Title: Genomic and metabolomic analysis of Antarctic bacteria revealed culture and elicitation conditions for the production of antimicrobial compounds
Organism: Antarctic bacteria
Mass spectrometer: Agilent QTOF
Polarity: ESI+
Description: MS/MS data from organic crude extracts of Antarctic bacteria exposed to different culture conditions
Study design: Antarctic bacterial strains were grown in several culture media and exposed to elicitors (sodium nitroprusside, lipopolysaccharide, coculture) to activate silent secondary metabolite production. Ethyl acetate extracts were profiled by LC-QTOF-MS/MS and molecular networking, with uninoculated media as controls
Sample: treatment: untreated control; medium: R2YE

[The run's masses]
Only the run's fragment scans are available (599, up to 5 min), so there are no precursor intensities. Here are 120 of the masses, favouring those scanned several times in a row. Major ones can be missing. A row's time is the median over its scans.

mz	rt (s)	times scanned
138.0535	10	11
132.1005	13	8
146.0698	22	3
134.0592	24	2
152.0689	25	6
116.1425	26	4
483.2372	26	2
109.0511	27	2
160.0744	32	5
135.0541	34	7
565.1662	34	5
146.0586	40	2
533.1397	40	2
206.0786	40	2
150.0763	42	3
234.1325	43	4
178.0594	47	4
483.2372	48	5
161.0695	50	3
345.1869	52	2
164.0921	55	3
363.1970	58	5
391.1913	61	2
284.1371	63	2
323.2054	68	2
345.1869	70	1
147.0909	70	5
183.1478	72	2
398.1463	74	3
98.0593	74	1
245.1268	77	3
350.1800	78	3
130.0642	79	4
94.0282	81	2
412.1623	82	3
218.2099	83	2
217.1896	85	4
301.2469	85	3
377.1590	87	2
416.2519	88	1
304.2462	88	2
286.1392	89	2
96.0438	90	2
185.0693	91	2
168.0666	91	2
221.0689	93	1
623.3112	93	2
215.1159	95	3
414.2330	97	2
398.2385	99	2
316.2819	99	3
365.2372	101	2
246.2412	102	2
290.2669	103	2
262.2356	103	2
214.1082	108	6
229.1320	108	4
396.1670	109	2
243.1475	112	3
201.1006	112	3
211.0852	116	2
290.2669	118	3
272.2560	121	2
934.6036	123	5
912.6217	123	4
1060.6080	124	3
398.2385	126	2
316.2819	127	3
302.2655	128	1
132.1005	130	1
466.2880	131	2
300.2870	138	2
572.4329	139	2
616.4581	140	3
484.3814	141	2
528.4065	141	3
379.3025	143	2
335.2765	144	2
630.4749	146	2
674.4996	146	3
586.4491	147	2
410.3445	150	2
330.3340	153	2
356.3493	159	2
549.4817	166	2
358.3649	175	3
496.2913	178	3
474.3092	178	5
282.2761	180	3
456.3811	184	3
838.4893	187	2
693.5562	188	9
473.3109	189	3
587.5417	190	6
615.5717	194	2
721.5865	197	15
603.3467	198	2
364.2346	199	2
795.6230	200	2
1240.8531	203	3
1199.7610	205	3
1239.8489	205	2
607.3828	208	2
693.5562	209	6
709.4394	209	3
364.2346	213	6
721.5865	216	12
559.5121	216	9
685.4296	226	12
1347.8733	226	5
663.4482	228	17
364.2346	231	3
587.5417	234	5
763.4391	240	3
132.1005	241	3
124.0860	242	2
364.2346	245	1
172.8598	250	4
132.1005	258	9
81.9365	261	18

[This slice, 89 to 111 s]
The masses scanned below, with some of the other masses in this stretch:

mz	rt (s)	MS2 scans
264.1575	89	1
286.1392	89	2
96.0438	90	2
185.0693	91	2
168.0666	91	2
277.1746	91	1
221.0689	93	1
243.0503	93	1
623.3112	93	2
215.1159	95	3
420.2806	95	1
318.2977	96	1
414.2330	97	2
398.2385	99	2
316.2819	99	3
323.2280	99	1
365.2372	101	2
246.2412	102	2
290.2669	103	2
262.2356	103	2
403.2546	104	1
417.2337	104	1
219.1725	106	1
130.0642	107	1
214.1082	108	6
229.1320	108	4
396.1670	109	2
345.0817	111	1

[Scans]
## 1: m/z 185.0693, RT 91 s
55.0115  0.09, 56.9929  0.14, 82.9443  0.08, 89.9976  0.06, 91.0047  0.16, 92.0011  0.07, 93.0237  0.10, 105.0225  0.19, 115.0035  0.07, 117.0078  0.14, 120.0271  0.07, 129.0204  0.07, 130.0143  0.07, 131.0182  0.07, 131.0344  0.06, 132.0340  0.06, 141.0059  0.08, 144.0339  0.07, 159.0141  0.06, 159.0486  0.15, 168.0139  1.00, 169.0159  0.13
Best ion formula, uncertain: C11H9N2O+. This scan alone may not settle the call. Some main peaks are unassigned, so the spectrum may be mixed.

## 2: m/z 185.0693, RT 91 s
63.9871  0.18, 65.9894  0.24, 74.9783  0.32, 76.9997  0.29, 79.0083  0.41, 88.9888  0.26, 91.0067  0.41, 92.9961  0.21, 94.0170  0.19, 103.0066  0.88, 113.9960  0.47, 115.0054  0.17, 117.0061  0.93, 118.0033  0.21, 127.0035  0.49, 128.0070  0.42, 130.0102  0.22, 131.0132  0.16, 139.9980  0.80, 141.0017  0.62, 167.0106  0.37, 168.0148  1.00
Best ion formula, uncertain: C11H9N2O+. This scan alone may not settle the call. Some main peaks are unassigned, so the spectrum may be mixed.

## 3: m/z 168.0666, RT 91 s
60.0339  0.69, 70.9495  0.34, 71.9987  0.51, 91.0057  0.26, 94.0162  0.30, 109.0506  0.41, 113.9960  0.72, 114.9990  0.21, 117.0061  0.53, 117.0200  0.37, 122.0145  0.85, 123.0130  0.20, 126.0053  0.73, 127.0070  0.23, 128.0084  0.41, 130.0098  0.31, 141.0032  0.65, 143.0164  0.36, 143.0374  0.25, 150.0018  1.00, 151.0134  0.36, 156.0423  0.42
Ion formula C8H10NO3+; adduct and structure open. This scan alone may not settle the call. Some main peaks are unassigned, so the spectrum may be mixed.

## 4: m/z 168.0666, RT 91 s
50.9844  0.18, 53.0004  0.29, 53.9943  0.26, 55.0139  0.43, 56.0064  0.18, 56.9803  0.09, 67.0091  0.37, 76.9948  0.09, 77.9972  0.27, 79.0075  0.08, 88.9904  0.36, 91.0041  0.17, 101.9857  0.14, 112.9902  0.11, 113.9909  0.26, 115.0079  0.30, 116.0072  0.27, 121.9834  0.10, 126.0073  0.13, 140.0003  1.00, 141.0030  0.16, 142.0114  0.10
Ion formula C8H10NO3+; adduct and structure open. This scan alone may not settle the call. Some main peaks are unassigned, so the spectrum may be mixed.

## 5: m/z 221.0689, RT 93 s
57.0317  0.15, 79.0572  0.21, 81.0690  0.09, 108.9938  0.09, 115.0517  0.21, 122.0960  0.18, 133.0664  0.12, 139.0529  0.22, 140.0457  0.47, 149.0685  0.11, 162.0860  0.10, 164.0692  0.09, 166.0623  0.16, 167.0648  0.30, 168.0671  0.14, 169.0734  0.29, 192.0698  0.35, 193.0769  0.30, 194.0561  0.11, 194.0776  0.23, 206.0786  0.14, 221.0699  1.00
Best ion formula, uncertain: C14H9N2O+. Some main peaks are unassigned, so the spectrum may be mixed.

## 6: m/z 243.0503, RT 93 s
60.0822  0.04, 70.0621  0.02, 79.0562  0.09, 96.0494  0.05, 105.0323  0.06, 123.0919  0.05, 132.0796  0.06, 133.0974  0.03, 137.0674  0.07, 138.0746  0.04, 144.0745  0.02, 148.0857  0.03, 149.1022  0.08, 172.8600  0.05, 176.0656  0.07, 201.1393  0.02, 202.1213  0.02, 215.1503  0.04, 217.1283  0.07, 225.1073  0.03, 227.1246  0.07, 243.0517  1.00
Best ion formula, uncertain: C14H8N2NaO+. This ion alone may not settle the call.

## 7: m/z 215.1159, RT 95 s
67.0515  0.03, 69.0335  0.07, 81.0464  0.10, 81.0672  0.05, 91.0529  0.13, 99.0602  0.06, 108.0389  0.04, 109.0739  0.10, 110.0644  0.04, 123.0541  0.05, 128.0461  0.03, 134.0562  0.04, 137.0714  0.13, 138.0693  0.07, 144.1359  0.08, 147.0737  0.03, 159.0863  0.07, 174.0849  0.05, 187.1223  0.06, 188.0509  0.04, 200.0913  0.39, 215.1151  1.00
Ion formula C13H15N2O+; adduct and structure open. This scan alone may not settle the call.

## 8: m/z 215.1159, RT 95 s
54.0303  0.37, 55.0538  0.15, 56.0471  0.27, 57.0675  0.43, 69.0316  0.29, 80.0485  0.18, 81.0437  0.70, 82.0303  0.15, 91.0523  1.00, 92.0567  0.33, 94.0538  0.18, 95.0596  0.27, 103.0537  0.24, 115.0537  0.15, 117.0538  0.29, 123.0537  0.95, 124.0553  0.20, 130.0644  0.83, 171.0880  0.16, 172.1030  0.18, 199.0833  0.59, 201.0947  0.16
Ion formula C13H15N2O+; adduct and structure open. This scan alone may not settle the call. Some main peaks are unassigned, so the spectrum may be mixed.

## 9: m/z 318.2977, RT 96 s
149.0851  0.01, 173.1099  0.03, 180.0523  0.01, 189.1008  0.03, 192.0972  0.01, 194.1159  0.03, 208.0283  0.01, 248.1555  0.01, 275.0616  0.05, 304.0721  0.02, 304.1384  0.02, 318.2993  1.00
Best ion formula, uncertain: C18H40NO3+. This scan alone may not settle the call.

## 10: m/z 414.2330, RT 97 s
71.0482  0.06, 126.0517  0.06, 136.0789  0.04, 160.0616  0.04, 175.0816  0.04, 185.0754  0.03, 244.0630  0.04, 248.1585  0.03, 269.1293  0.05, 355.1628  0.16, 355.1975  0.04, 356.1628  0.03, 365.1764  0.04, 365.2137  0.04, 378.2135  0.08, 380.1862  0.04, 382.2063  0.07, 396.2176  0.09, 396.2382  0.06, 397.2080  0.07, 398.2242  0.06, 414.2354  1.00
Precursor loses NH3 to 397.2080, CH4O to 382.2063, 2 H2O to 378.2135, C3H9N to 355.1628. No confident formula. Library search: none.

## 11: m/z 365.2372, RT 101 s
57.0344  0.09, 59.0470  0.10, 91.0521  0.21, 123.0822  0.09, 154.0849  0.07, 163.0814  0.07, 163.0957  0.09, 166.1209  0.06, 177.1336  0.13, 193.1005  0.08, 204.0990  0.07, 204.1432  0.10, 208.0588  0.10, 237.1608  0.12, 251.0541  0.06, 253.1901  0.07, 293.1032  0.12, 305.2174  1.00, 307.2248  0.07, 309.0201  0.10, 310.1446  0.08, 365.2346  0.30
Precursor loses C2H4O2 to 305.2174. Low-mass fragments fit 57.0344 C3H5O+. No confident formula. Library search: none.

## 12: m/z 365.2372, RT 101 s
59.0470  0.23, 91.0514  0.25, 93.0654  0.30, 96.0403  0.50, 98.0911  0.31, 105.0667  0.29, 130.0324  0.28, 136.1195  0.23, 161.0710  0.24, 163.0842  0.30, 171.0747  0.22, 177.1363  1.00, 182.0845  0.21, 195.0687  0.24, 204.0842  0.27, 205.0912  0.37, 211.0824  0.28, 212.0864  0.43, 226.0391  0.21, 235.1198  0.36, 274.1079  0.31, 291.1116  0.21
No confident formula. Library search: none.

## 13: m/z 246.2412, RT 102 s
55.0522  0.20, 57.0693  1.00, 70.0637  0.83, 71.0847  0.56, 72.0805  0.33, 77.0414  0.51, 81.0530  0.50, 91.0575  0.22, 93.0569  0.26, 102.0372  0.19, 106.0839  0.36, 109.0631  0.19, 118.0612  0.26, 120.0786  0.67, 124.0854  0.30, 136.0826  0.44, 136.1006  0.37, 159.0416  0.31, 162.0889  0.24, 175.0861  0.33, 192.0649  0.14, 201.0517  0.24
Best ion formula, uncertain: C14H32NO2+. Some main peaks are unassigned, so the spectrum may be mixed.

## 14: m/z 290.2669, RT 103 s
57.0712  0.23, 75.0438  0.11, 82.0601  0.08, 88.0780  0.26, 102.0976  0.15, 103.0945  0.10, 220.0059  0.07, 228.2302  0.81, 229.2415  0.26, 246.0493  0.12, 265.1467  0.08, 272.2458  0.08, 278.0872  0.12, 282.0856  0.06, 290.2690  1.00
Ion C16H36NO3+, likely [M+H]+ of C16H35NO3; structure open. This scan alone may not settle the call.
Annotated peaks: 57.0712 C4H9+; 75.0438 C3H7O2+; 228.2302 C14H30NO+ (C2H6O2 lost); 290.2690 precursor
Chance of each structure for C16H32O3 [M+NH4]+: 16-hydroxypalmitic acid, O=C(O)CCCCCCCCCCCCCCCO, p=17%; something else, p=83%

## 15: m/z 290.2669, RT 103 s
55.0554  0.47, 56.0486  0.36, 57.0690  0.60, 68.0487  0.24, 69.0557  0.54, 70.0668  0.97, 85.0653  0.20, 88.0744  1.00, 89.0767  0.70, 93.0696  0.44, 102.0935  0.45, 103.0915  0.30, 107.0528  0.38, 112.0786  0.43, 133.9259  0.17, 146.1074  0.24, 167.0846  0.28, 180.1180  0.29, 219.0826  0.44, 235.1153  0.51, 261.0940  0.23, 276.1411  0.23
Best ion formula, uncertain: C16H36NO3+. This scan alone may not settle the call. Some main peaks are unassigned, so the spectrum may be mixed.

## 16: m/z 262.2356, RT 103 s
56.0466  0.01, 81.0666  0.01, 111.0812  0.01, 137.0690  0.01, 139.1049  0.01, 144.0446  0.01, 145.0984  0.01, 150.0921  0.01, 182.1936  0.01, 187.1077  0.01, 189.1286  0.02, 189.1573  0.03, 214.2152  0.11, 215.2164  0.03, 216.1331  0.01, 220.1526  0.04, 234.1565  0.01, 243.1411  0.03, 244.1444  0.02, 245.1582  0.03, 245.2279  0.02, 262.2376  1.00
Best ion formula, uncertain: C14H32NO3+. This scan alone may not settle the call.

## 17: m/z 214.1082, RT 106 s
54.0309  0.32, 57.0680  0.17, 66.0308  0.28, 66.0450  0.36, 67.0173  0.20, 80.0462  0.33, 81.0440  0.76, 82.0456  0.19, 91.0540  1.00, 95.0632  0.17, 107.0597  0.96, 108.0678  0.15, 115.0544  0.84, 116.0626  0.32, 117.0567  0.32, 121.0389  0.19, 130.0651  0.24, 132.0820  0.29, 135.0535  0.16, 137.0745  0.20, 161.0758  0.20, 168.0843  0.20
Low-mass fragments fit 91.0540 C7H7+. No confident formula. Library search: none.

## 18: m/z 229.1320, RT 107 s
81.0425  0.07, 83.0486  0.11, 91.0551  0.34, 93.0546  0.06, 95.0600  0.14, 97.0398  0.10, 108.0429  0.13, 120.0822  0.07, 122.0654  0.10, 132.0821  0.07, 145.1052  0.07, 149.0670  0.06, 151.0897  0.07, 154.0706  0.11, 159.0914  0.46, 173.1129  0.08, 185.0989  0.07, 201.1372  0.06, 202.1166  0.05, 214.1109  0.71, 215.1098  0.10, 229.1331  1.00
Best ion formula, uncertain: C14H17N2O+.
Annotated peaks: 83.0486 C5H7O+ (C9H10N2 lost); 91.0551 C7H7+ (C7H10N2O lost); 95.0600 C5H7N2+ (C9H10O lost); 97.0398 C4H5N2O+ (C10H12 lost); 108.0429 C6H6NO+ (C8H11N lost); 159.0914 C10H11N2+ (C4H6O lost); 201.1372 C13H17N2+ (CO lost); 229.1331 precursor
Chance of each structure for C14H16N2O [M+H]+: 7-methoxy-1,2,3,4-tetrahydroacridin-9-amine, COc1ccc2nc3c(c(N)c2c1)CCCC3, p=15%; Aureusimine B, CC(C)c1ncc(Cc2ccccc2)[nH]c1=O, p=5%; 2-cyclopropyl-4-methoxy-6,7-dimethylquinazoline, COc1nc(C2CC2)nc2cc(C)c(C)cc12, p=4%; something else, p=76%

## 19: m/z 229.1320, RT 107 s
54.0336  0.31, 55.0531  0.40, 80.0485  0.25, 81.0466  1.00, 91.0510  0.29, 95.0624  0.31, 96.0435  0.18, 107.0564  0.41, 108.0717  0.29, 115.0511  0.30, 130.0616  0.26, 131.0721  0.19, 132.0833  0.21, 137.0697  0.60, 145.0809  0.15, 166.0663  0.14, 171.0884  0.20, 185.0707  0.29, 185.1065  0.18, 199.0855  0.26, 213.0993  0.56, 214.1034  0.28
Best ion formula, uncertain: C14H17N2O+. Some main peaks are unassigned, so the spectrum may be mixed.

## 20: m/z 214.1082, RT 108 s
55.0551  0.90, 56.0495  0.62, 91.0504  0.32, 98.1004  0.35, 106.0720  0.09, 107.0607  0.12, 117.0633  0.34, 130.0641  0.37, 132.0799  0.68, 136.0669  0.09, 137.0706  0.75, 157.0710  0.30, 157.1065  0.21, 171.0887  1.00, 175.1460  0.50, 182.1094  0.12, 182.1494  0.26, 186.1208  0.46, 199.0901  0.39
Low-mass fragments fit 56.0495 C3H6N+, 55.0551 C4H7+. No confident formula. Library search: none.

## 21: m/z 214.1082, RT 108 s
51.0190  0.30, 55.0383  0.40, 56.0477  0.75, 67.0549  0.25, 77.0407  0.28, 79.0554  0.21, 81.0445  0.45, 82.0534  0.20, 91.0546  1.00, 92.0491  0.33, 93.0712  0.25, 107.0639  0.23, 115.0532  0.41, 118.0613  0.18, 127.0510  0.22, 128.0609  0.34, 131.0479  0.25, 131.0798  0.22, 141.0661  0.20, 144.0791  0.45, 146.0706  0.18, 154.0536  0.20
Low-mass fragments fit 93.0712 C7H9+, 91.0546 C7H7+, 79.0554 C6H7+, 67.0549 C5H7+, 56.0477 C3H6N+. Candidate ion formulas, none certain: C10H16NO4+, score 0.19. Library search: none.

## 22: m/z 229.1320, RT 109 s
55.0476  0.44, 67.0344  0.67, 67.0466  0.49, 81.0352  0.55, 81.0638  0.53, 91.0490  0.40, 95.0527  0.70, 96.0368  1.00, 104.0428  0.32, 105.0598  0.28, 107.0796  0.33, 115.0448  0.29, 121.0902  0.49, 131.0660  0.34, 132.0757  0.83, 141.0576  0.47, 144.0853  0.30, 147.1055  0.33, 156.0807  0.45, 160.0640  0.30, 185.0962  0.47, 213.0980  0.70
Best ion formula, uncertain: C14H17N2O+. This scan alone may not settle the call. Some main peaks are unassigned, so the spectrum may be mixed.

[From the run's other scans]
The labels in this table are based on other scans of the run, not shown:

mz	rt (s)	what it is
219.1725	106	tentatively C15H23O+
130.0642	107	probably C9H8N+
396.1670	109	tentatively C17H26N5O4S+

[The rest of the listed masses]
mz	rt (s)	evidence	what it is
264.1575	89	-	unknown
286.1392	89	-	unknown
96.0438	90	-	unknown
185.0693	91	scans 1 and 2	tentatively C11H9N2O+ (the spectrum may be mixed)
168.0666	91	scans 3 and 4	probably C8H10NO3+ (the spectrum may be mixed)
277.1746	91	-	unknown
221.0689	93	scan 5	tentatively C14H9N2O+ (the spectrum may be mixed)
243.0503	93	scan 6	tentatively C14H8N2NaO+
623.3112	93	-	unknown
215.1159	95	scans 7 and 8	probably C13H15N2O+
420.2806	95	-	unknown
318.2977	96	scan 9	tentatively C18H40NO3+
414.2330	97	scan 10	unknown
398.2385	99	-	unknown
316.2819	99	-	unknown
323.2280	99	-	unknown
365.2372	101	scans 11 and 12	unknown
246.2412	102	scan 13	tentatively C14H32NO2+ (the spectrum may be mixed)
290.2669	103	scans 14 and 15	probably C16H35NO3 [M+H]+
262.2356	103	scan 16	tentatively C14H32NO3+
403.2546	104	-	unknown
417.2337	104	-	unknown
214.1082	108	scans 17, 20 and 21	unknown
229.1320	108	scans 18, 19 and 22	tentatively C14H17N2O+
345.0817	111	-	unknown